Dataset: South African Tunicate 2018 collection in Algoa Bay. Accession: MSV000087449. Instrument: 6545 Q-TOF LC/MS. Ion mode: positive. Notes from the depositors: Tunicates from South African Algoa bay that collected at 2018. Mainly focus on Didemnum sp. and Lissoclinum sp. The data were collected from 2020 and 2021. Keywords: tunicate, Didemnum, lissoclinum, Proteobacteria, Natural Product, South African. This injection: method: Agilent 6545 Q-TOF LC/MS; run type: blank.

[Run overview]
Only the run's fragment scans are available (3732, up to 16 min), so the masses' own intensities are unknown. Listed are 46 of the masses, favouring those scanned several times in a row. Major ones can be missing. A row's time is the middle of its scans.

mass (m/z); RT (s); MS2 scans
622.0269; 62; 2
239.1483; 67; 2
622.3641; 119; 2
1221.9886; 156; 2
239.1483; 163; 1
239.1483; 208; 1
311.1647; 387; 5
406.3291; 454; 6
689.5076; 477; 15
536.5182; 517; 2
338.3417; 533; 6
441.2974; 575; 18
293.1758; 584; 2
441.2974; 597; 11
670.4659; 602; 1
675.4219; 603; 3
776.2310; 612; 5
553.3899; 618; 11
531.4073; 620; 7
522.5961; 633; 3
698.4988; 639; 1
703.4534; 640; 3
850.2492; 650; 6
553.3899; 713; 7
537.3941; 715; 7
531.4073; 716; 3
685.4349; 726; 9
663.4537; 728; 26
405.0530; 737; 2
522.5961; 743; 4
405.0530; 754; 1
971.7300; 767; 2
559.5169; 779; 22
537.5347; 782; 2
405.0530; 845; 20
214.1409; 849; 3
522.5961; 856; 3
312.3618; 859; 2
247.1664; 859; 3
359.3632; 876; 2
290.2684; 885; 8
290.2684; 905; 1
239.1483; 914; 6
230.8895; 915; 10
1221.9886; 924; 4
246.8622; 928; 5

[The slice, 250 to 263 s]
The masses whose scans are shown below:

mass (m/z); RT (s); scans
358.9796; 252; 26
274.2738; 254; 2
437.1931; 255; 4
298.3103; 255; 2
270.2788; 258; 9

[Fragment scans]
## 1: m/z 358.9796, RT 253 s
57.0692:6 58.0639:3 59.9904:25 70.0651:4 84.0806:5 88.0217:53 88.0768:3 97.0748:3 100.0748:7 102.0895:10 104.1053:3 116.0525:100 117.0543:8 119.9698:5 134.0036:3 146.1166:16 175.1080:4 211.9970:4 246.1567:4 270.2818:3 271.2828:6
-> By mass alone: 84.0806 C5H10N+, 57.0692 C4H9+. No confident formula. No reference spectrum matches.

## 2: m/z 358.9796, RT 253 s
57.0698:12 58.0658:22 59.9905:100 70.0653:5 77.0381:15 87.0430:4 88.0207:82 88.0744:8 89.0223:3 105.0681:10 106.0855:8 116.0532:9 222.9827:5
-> By mass alone: 106.0855 C4H12NO2+, 77.0381 C6H5+, 70.0653 C4H8N+, 58.0658 C3H8N+, 57.0698 C4H9+. No confident formula. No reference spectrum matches.

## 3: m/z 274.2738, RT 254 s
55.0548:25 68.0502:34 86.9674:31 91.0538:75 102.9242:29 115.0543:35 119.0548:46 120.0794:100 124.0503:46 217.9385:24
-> Best ion formula, uncertain: C16H36NO2+.

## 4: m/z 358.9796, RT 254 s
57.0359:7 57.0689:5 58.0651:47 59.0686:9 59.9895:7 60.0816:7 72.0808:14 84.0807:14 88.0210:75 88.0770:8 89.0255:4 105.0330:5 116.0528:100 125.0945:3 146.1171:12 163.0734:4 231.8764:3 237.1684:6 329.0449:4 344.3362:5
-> By mass alone: 84.0807 C5H10N+, 72.0808 C4H10N+, 60.0816 C3H10N+, 58.0651 C3H8N+. No confident formula. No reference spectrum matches.

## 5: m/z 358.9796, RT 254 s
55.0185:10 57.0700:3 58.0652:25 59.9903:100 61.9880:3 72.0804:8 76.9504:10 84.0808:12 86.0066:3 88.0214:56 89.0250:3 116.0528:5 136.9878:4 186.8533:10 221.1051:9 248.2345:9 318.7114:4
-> By mass alone: 84.0808 C5H10N+, 72.0804 C4H10N+, 58.0652 C3H8N+, 55.0185 C3H3O+. No confident formula. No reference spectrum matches.

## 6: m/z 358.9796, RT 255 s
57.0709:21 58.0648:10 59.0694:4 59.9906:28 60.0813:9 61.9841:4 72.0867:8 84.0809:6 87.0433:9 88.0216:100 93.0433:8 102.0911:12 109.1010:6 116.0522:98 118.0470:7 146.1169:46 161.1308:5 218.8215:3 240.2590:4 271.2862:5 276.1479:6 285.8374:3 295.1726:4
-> By mass alone: 109.1010 C8H13+, 87.0433 C4H7O2+, 84.0809 C5H10N+, 60.0813 C3H10N+, 58.0648 C3H8N+. No confident formula. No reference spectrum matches.

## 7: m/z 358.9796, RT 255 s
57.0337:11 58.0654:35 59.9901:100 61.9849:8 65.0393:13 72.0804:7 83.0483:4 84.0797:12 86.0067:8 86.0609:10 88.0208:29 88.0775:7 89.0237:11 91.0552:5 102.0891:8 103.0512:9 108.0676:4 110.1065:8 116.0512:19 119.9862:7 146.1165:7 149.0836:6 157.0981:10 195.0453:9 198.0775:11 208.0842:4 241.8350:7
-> By mass alone: 86.0609 C4H8NO+, 72.0804 C4H10N+, 65.0393 C5H5+, 58.0654 C3H8N+, 57.0337 C3H5O+. No confident formula. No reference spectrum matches.

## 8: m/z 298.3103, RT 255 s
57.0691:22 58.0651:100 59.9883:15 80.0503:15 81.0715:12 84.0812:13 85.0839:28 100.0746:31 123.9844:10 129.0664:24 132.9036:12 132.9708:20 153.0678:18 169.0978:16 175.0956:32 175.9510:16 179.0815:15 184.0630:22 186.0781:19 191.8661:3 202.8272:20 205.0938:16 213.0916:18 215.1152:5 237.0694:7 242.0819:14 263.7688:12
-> Ion formula C19H40NO+; adduct and structure open. Some main peaks are unassigned, so the spectrum may be mixed.

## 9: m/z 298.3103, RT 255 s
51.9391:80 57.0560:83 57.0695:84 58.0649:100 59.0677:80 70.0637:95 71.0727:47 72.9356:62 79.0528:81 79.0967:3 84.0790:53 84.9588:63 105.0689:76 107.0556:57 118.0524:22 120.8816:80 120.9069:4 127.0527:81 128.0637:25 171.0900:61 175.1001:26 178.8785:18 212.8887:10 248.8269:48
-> Ion formula C19H40NO+; adduct and structure open. Some main peaks are unassigned, so the spectrum may be mixed.

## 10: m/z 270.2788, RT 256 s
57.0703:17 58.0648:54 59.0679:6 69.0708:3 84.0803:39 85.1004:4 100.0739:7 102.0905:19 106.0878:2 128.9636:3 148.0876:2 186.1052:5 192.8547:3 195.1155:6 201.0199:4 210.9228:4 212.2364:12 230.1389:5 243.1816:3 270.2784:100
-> C17H36NO+; most likely C17H36NO as [M]+. No structure assigned.
Peaks: 270.2784: C17H36NO+ (precursor); 212.2364: C14H30N+ (loss of C3H6O); 102.0905: C5H12NO+ (loss of C12H24); 85.1004: C6H13+ (loss of C11H23NO); 84.0803: C5H10N+ (loss of C12H26O); 58.0648: C3H8N+; 57.0703: C4H9+
Structure candidates for C17H36NO [M]+, most likely first: dodecyl-[(E)-3-hydroxyprop-1-enyl]-dimethylazanium, CCCCCCCCCCCC[N+](C)(C)C=CCO: 0.27; dodecyl-dimethyl-(oxiran-2-ylmethyl)azanium, CCCCCCCCCCCC[N+](C)(C)CC1CO1: 0.10; dodecyl-dimethyl-(2-oxopropyl)azanium, CCCCCCCCCCCC[N+](C)(C)CC(C)=O: 0.04; something else: 0.59

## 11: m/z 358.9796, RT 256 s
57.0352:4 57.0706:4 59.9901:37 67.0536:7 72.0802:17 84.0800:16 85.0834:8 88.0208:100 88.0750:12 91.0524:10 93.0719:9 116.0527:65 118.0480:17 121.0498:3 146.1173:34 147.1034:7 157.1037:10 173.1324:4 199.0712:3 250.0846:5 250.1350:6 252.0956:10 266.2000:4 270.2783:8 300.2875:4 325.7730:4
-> By mass alone: 88.0750 C4H10NO+, 84.0800 C5H10N+, 72.0802 C4H10N+, 67.0536 C5H7+. Commonly read as 84.0800 (lysine or pipecolate immonium), though other structures fit. No confident formula. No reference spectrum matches.

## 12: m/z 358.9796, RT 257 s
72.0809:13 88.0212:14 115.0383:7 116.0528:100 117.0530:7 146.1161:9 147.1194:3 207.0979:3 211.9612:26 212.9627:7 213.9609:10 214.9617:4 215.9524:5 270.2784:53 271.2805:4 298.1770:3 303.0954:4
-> By mass alone: 115.0383 C5H7O3+, 72.0809 C4H10N+. No confident formula. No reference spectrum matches.

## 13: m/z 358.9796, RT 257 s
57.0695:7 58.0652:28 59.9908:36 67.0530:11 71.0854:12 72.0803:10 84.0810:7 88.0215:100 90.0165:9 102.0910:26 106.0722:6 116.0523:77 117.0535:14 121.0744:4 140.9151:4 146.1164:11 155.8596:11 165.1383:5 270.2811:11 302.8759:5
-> By mass alone: 84.0810 C5H10N+, 72.0803 C4H10N+, 71.0854 C5H11+, 58.0652 C3H8N+, 57.0695 C4H9+. No confident formula. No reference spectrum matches.

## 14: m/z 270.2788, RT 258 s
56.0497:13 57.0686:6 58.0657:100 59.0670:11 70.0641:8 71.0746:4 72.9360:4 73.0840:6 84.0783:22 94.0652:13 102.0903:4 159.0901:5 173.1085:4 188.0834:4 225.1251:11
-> C17H36NO+; most likely C17H35NO as [M+H]+. No structure assigned. A better scan would help confirm this.
Peaks: 102.0903: C5H12NO+ (loss of C12H24); 70.0641: C4H8N+; 58.0657: C3H8N+; 56.0497: C3H6N+
Structure candidates for C17H35NO [M+H]+, most likely first: 4-tridecylmorpholine, CCCCCCCCCCCCCN1CCOCC1: 0.31; something else: 0.69

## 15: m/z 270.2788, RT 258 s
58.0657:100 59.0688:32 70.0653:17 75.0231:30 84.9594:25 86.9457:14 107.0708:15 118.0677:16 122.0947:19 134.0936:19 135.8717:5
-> Best ion formula, uncertain: C17H36NO+.

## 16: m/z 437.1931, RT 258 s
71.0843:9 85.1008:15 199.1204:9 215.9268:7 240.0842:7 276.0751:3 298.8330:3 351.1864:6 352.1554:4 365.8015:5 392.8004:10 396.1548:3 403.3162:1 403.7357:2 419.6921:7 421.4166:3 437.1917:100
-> Best ion formula, uncertain: C24H30NaO6+. A better scan would help confirm this.

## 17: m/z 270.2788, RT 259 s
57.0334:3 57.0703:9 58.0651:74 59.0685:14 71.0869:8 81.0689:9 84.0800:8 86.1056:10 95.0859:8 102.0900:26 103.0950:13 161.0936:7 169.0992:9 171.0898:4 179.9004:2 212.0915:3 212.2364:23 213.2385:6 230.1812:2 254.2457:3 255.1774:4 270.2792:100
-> Ion formula C17H36NO+; adduct and structure open. A better scan would help confirm this.
Peaks: 270.2792: C17H36NO+ (precursor); 212.2364: C14H30N+ (loss of C3H6O); 95.0859: C7H11+; 84.0800: C5H10N+ (loss of C12H26O); 81.0689: C6H9+; 58.0651: C3H8N+; 57.0703: C4H9+

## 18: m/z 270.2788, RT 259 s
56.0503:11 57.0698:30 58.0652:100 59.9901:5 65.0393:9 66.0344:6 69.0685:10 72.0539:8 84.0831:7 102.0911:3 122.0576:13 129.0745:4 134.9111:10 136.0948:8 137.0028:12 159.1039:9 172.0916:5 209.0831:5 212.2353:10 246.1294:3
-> Best ion formula, uncertain: C17H36NO+.
Peaks: 65.0393: C5H5+; 58.0652: C3H8N+; 57.0698: C4H9+; 56.0503: C3H6N+

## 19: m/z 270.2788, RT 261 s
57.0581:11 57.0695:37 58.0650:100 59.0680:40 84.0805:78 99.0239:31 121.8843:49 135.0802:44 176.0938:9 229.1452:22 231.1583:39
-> Best ion formula, uncertain: C17H36NO+.
Peaks: 84.0805: C5H10N+ (loss of C12H26O); 58.0650: C3H8N+; 57.0695: C4H9+

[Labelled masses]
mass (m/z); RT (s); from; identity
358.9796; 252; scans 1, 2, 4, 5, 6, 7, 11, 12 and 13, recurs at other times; no label (perhaps background, or a peak's tail)
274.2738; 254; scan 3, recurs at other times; tentatively C16H36NO2+ (perhaps background, or a peak's tail)
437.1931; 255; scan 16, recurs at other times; tentatively C24H30NaO6+ (perhaps background, or a peak's tail)
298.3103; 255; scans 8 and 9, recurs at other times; probably C19H40NO+ (the spectrum may be mixed) (perhaps background, or a peak's tail)
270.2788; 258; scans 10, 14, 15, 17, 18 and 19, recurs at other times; probably C17H36NO [M]+ (perhaps background, or a peak's tail)